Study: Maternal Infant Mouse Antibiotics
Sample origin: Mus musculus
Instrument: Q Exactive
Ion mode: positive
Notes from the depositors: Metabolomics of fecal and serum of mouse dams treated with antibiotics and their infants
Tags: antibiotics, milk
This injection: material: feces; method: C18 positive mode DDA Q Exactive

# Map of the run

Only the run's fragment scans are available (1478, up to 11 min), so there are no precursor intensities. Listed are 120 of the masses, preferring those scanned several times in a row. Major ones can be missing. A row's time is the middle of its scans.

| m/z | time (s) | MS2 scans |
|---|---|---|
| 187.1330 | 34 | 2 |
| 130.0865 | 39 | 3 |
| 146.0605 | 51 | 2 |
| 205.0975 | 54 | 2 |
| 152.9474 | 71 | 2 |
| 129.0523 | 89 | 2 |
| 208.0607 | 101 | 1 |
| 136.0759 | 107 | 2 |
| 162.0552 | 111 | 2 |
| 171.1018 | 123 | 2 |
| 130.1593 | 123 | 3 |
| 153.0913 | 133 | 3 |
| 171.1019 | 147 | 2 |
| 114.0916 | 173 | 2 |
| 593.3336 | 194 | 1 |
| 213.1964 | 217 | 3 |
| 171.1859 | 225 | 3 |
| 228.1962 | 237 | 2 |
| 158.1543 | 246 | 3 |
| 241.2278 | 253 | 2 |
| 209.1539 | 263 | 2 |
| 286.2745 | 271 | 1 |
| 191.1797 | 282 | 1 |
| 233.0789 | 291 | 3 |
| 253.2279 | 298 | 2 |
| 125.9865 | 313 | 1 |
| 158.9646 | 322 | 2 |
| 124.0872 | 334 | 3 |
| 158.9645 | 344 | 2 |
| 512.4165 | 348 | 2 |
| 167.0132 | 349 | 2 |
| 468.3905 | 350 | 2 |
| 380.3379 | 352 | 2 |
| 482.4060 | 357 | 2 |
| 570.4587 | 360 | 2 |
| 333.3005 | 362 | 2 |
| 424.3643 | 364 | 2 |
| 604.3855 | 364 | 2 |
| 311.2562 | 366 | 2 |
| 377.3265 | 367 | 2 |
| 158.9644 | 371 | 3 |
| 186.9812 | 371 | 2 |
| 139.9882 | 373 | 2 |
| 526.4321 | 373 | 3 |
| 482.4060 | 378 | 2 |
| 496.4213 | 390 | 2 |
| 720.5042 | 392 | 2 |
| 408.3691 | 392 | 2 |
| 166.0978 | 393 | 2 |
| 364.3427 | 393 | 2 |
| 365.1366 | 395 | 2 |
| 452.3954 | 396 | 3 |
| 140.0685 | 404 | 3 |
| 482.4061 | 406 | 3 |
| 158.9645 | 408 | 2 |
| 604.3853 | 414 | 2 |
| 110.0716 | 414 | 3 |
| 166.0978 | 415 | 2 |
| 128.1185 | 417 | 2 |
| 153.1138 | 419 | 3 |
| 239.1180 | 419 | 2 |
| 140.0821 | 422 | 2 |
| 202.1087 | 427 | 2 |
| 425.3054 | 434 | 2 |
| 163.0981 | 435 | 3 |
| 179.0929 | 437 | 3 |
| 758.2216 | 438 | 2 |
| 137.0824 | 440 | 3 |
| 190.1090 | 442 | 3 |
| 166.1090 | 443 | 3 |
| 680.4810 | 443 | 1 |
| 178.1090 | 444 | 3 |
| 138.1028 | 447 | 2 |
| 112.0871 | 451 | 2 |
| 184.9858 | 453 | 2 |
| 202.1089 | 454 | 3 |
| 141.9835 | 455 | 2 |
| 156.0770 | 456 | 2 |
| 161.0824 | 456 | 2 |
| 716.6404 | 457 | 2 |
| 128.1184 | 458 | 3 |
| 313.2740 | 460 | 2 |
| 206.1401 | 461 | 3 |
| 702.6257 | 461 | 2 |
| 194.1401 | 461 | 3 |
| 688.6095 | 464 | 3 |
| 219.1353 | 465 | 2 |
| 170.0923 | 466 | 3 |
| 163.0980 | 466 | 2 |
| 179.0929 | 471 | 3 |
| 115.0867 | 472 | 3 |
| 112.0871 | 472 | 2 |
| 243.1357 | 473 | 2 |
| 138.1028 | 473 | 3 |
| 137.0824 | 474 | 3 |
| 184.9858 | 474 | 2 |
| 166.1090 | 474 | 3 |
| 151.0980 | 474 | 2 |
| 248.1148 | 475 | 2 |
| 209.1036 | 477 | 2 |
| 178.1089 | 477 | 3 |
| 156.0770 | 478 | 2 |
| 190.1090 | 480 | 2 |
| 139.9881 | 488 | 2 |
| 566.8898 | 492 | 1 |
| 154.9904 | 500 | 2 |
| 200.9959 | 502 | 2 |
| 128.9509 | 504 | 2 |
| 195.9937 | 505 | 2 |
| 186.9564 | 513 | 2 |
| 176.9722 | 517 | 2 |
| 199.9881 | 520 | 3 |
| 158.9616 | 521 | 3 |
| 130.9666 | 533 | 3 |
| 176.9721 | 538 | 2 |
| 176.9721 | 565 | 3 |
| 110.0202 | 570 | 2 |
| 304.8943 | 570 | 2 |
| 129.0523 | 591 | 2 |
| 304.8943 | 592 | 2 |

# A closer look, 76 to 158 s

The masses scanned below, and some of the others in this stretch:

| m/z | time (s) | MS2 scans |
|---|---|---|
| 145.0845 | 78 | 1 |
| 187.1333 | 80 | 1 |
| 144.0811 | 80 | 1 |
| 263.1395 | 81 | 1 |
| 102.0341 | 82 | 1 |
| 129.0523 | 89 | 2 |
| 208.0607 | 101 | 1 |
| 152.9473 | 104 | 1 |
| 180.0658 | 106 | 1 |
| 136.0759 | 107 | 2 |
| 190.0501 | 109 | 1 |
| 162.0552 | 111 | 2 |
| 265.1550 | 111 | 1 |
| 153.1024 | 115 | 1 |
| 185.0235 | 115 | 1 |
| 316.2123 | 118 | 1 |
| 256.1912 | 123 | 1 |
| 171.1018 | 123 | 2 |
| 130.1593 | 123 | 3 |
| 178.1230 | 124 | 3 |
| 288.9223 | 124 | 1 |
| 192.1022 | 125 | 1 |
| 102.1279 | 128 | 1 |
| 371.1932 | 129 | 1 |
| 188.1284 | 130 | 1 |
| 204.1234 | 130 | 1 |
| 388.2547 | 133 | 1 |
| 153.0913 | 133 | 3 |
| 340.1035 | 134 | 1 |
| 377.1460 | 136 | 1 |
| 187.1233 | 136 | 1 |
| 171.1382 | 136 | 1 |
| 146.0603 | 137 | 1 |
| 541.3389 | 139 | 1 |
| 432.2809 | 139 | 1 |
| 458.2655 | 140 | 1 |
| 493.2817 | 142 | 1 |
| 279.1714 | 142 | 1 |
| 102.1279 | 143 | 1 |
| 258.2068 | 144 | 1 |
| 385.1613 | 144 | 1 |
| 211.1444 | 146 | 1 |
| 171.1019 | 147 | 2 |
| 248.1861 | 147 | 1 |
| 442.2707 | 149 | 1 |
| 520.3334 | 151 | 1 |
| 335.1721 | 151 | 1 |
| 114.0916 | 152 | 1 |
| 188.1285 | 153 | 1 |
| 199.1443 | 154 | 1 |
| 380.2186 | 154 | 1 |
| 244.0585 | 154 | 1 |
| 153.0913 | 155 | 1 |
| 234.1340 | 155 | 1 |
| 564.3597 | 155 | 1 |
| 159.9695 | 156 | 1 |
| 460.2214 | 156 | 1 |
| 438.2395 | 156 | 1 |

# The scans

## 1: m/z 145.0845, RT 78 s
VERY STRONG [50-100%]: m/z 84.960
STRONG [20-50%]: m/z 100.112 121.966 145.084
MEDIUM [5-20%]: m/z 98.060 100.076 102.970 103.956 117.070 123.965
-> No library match. Formula: undetermined. Small ions: 100.076 C5H10NO+, 98.060 C5H8NO+.

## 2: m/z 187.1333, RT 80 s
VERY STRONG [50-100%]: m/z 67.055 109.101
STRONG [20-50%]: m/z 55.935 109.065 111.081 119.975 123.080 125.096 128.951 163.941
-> Likely formula C10H18O3 ([M+H]+, ion C10H19O3+).

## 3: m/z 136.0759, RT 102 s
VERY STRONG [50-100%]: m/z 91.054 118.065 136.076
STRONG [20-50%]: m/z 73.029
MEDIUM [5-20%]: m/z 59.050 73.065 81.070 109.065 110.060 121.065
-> The ion is C8H10NO+.

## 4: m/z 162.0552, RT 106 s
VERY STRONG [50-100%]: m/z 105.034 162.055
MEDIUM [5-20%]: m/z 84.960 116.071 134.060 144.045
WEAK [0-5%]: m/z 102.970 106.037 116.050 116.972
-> The ion is C9H8NO2+. Possibly formed in the source.

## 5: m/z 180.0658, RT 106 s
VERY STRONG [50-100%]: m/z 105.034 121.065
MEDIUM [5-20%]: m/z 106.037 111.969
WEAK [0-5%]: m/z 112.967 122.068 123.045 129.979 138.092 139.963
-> The ion is C9H10NO3+. Class: Benzene and substituted derivatives.

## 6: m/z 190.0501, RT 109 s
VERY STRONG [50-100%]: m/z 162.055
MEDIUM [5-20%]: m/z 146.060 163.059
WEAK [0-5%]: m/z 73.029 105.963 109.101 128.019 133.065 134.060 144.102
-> Likely Kynurenic acid, O=C(O)c1cc(=O)c2ccccc2[nH]1 (C10H7NO3, [M+H]+).
Chance of each structure for C10H7NO3 [M+H]+: Kynurenic acid, O=C(O)c1cc(=O)c2ccccc2[nH]1 76% | not listed 24%

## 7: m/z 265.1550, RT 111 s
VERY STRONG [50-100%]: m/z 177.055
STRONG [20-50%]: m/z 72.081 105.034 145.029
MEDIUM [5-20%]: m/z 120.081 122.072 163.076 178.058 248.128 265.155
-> Best structure, with high confidence: Feruloylputrescine, COc1cc(C=CC(=O)NCCCCN)ccc1O (C14H20N2O3, [M+H]+). Class: Cinnamic acids and derivatives.
Chance of each structure for C14H20N2O3 [M+H]+: Feruloylputrescine, COc1cc(C=CC(=O)NCCCCN)ccc1O 93% | not listed 7%

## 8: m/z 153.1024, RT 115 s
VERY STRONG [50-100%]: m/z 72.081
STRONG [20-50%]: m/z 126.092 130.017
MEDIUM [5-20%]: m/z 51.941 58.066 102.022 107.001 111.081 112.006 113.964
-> Tentative: Levetiracetam (C8H14N2O2, [M+H-H2O]+), CCC(C(N)=O)N1CCCC1=O, or a close isomer.

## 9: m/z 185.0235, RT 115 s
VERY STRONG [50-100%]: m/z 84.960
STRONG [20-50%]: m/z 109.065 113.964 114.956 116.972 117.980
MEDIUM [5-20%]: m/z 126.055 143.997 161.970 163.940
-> Reads as inorganic or metal-containing ion.

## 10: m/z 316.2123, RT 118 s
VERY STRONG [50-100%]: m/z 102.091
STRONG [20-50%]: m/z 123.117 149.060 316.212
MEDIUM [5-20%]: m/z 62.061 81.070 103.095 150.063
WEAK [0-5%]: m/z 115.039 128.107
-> Likely formula C16H29NO5 ([M+H]+, ion C16H30NO5+). Class: Fatty Acyls.
Chance of each structure for C16H29NO5 [M+H]+: COC(=O)CCC(=O)OCCN1C(C)(C)CC(O)CC1(C)C 11% | COC(=O)CCC(=O)OC1CC(C)(C)N(CCO)C(C)(C)C1 (in silico) 6% | not listed 83%

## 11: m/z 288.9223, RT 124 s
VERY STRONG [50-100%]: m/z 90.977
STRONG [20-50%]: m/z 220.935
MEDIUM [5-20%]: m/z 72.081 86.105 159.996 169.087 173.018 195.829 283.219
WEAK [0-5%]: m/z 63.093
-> Reads as inorganic or metal-containing ion. This scan alone may not settle the call.

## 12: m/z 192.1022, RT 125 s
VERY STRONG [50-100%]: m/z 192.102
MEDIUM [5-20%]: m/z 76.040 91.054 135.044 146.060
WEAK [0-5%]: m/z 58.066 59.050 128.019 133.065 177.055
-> The ion is C11H14NO2+.

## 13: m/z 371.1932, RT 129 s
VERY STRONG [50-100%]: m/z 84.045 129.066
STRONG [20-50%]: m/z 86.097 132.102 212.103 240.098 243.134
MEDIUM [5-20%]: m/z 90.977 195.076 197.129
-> Likely formula C16H26N4O6 ([M+H]+, ion C16H27N4O6+).
Chance of each structure for C16H26N4O6 [M+H]+: CC(C)CC(NC(=O)C(CCC(N)=O)NC(=O)C1CCC(=O)N1)C(=O)O (in silico) 9% | CCC(C)C(NC(=O)C(CCC(N)=O)NC(=O)C1CCC(=O)N1)C(=O)O (in silico) 3% | not listed 88%

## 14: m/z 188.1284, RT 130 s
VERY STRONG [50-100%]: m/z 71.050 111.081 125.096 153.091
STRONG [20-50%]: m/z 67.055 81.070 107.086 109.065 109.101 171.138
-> Likely formula C9H14O3 ([M+NH4]+, ion C9H18NO3+).

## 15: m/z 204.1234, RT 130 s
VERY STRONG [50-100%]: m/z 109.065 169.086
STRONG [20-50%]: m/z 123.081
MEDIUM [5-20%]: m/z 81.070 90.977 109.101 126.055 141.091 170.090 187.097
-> The ion is C9H18NO4+.

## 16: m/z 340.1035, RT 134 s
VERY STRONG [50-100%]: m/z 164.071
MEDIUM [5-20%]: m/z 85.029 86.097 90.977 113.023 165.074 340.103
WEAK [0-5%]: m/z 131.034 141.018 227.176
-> Likely formula C15H17NO8 ([M+H]+, ion C15H18NO8+).
Chance of each structure for C15H17NO8 [M+H]+: O=C1CCc2cc(OC3OC(C(=O)O)C(O)C(O)C3O)ccc2N1 29% | C=CC(=O)Nc1ccc(OC2OC(C(=O)O)C(O)C(O)C2O)cc1 4% | 5-Hydroxy-6-methoxyindole glucuronide, COc1cc2[nH]ccc2cc1OC1OC(C(=O)O)C(O)C(O)C1O 4% | not listed 63%

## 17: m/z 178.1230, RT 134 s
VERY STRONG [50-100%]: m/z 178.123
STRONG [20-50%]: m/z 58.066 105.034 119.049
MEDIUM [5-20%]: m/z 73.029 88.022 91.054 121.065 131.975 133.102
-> The ion is C11H16NO+.

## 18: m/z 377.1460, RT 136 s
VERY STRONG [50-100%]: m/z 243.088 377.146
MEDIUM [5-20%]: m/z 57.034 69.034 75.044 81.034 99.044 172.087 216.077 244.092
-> [M+H]+ of Riboflavin (C17H20N4O6); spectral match. Cc1cc2nc3c(O)nc(=O)nc-3n(CC(O)C(O)C(O)CO)c2cc1C. Belongs to Organoheterocyclic compounds > Pteridines and derivatives.

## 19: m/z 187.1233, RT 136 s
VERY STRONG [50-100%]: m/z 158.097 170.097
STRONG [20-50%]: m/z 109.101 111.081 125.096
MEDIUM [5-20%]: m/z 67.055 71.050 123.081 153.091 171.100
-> Likely formula C12H14N2 ([M+H]+, ion C12H15N2+).

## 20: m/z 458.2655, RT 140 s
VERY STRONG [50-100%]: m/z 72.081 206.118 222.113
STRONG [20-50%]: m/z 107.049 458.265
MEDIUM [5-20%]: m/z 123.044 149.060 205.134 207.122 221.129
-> Likely formula C25H35N3O5 ([M+H]+, ion C25H36N3O5+). Class: Phenols.
Chance of each structure for C25H35N3O5 [M+H]+: NCCCCN(CCCNC(=O)CCc1ccc(O)cc1)C(=O)CCc1ccc(O)c(O)c1 (in silico) 10% | NCCCCN(CCCNC(=O)CCc1ccc(O)c(O)c1)C(=O)CCc1ccc(O)cc1 (in silico) 6% | not listed 84%

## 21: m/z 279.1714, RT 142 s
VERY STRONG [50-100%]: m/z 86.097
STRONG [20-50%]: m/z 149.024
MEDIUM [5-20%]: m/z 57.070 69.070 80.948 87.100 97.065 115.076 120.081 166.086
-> Likely formula C15H22N2O3 ([M+H]+, ion C15H23N2O3+). Class: Carboxylic acids and derivatives.
Chance of each structure for C15H22N2O3 [M+H]+: H-Ile-Phe, CCC(C)C(N)C(=O)NC(Cc1ccccc1)C(=O)O 17% | H-Leu-Phe-OH, CC(C)CC(N)C(=O)NC(Cc1ccccc1)C(=O)O 6% | not listed 77%

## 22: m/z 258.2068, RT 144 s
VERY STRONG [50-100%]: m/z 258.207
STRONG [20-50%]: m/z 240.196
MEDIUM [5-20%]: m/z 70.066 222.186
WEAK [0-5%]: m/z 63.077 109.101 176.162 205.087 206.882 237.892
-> Likely formula C14H27NO3 ([M+H]+, ion C14H28NO3+).
Chance of each structure for C14H27NO3 [M+H]+: CC1NC(CCCCCCCC(=O)O)CCC1O 20% | not listed 80%

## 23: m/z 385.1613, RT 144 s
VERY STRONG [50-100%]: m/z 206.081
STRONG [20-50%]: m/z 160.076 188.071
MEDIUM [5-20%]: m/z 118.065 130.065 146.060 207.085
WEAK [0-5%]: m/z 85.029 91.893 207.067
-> Likely formula C17H21NO8 ([M+NH4]+, ion C17H25N2O8+). Class: Indoles and derivatives.
Chance of each structure for C17H21NO8 [M+NH4]+: O=C(O)C(Cc1c[nH]c2ccccc12)OC1OC(CO)C(O)C(O)C1O (in silico) 12% | not listed 88%

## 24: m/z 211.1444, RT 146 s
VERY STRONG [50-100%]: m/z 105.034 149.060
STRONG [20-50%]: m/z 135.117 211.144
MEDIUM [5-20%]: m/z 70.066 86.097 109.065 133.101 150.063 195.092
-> The ion is C11H19N2O2+. Class: Carboxylic acids and derivatives.

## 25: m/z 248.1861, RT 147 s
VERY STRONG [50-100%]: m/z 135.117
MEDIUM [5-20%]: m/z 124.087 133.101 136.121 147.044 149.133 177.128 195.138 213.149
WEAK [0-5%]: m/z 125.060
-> Likely formula C12H22O4 ([M+NH4]+, ion C12H26NO4+).

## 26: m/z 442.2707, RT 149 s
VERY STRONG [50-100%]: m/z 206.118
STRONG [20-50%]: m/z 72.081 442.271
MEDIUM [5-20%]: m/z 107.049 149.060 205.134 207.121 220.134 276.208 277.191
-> Likely formula C25H35N3O4 ([M+H]+, ion C25H36N3O4+). Class: Phenols.
Chance of each structure for C25H35N3O4 [M+H]+: NCCCCN(CCCNC(=O)CCc1ccc(O)cc1)C(=O)CCc1ccc(O)cc1 (in silico) 17% | O=C(CCc1ccc(O)cc1)NCCCCNCCCNC(=O)CCc1ccc(O)cc1 (in silico) 3% | not listed 80%

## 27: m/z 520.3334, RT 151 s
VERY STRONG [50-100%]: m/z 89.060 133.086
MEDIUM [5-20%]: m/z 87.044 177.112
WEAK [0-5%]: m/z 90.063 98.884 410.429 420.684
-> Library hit: undecaethylene glycol; C22H46O12; [M+NH4]+; OCCOCCOCCOCCOCCOCCOCCOCCOCCOCCOCCO.

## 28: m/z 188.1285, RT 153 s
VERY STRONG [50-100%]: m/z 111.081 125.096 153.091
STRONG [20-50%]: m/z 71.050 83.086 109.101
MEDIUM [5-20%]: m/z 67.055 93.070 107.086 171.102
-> Likely formula C9H14O3 ([M+NH4]+, ion C9H18NO3+). Class: Lactones.
Chance of each structure for C9H14O3 [M+NH4]+: 5-acetyl-4,4,5-trimethyloxolan-2-one, CC(=O)C1(C)OC(=O)CC1(C)C 6% | 7-acetyl-7-methyloxepan-2-one, CC(=O)C1(C)CCCCC(=O)O1 4% | not listed 90%

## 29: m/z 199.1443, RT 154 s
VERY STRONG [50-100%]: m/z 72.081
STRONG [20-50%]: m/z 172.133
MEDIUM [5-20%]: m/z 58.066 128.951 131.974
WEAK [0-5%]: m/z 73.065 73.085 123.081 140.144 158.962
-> Best ion formula, uncertain: C10H19N2O2+.

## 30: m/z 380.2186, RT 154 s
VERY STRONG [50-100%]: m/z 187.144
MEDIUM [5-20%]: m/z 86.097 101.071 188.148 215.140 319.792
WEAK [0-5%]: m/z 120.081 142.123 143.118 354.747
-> Likely formula C19H29N3O5 ([M+H]+, ion C19H30N3O5+). Class: Polypeptides.
Chance of each structure for C19H29N3O5 [M+H]+: Thr-Ile-Phe, CCC(C)C(NC(=O)C(N)C(C)O)C(=O)NC(Cc1ccccc1)C(=O)O 44% | Thr-Leu-Phe, CC(C)CC(NC(=O)C(N)C(C)O)C(=O)NC(Cc1ccccc1)C(=O)O 7% | not listed 49%

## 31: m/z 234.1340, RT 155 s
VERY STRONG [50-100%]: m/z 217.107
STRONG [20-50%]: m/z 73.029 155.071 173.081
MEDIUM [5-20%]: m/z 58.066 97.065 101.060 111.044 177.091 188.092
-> Likely formula C10H16O5 ([M+NH4]+, ion C10H20NO5+).
Chance of each structure for C10H16O5 [M+NH4]+: Lactone G (AA-DEG), O=C1CCCCC(=O)OCCOCCO1 10% | 3-[5-(1,3-dioxolan-2-yl)oxolan-2-yl]propanoic acid, O=C(O)CCC1CCC(C2OCCO2)O1 7% | CC1OC(=O)C(CCC2OCCO2)C1O 7% | CC1CC(C(O)CC2OCCO2)OC1=O 6% | O=C(CCC1OCCO1)CC1OCCO1 (in silico) 5% | not listed 65%

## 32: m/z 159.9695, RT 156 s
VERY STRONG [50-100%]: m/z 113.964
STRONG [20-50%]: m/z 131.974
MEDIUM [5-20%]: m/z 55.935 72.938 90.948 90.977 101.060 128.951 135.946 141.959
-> Reads as inorganic or metal-containing ion.

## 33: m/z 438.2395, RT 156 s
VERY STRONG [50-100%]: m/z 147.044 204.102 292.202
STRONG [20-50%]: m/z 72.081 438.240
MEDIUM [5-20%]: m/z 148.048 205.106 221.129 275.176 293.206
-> Level 2: Dicoumaroyl Spermidine | C25H31N3O4 | [M+H]+ | c1cc(C=CC(=O)NCCCCNCCCNC(=O)C=Cc2ccc(O)cc2)ccc1O Stereochemistry is not determined. (Benzene and substituted derivatives)

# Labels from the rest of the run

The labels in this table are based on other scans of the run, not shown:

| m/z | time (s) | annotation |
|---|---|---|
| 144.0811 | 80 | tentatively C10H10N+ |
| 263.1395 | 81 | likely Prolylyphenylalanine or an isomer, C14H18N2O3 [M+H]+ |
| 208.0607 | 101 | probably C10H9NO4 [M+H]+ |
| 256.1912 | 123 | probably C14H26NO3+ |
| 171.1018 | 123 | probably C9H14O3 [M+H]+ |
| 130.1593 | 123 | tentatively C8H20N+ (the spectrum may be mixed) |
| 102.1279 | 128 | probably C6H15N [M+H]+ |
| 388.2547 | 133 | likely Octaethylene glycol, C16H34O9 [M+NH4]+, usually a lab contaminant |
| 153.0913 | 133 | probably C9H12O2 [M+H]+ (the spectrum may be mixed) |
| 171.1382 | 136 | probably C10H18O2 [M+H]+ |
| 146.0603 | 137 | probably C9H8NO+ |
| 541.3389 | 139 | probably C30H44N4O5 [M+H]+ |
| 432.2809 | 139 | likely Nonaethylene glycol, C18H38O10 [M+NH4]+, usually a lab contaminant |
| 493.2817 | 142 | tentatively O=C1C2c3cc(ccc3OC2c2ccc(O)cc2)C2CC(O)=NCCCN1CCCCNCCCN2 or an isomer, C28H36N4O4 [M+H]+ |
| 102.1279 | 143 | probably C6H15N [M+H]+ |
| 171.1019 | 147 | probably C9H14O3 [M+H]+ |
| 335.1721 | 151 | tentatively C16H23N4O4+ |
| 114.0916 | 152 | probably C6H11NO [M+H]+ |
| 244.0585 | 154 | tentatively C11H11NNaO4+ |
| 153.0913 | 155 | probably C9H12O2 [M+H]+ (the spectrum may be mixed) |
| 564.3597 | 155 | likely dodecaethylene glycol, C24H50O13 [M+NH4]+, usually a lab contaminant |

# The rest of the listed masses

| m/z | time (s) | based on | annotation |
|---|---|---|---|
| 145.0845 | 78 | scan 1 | unknown |
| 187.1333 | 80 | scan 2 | probably C10H18O3 [M+H]+ |
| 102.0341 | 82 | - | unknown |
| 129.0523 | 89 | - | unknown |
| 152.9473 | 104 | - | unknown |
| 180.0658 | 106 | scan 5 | C9H10NO3+ |
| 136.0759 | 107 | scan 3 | C8H10NO+ |
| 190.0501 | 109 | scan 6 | likely Kynurenic acid, C10H7NO3 [M+H]+ |
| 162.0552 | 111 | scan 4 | C9H8NO2+ |
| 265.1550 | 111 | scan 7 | Feruloylputrescine, C14H20N2O3 [M+H]+ |
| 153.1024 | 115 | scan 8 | tentatively Levetiracetam or an isomer, C8H14N2O2 [M+H-H2O]+ |
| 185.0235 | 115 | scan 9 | probably an inorganic or metal-containing ion |
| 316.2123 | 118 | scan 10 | probably C16H29NO5 [M+H]+ |
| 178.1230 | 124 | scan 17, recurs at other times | C11H16NO+ (perhaps background, or a peak's tail) |
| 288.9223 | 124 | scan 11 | probably an inorganic or metal-containing ion |
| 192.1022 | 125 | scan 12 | C11H14NO2+ |
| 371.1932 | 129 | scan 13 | probably C16H26N4O6 [M+H]+ |
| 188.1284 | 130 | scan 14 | probably C9H14O3 [M+NH4]+ |
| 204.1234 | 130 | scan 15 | C9H18NO4+ |
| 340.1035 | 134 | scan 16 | probably C15H17NO8 [M+H]+ |
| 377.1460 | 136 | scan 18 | putatively Riboflavin, C17H20N4O6 [M+H]+ |
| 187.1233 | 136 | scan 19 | probably C12H14N2 [M+H]+ |
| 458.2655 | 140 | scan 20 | probably C25H35N3O5 [M+H]+ |
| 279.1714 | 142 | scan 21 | probably C15H22N2O3 [M+H]+ |
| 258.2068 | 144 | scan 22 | probably C14H27NO3 [M+H]+ |
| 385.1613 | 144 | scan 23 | probably C17H21NO8 [M+NH4]+ |
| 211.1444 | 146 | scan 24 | C11H19N2O2+ |
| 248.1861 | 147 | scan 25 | probably C12H22O4 [M+NH4]+ |
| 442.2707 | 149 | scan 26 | probably C25H35N3O4 [M+H]+ |
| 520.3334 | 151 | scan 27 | putatively undecaethylene glycol, C22H46O12 [M+NH4]+, usually a lab contaminant |
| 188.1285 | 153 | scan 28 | probably C9H14O3 [M+NH4]+ |
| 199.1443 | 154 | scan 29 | tentatively C10H19N2O2+ |
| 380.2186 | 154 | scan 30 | probably C19H29N3O5 [M+H]+ |
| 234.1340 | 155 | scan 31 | probably C10H16O5 [M+NH4]+ |
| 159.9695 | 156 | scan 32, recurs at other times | probably an inorganic or metal-containing ion (perhaps background, or a peak's tail) |
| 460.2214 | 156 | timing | probably [M+Na]+ of the molecule that gives 438.2395 (putatively Dicoumaroyl Spermidine) |
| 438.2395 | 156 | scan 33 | putatively Dicoumaroyl Spermidine, C25H31N3O4 [M+H]+ |

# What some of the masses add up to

- At 156 s, 2 masses probably come from one molecule, putatively Dicoumaroyl Spermidine (C25H31N3O4): 438.2395 [M+H]+ and 460.2214 [M+Na]+.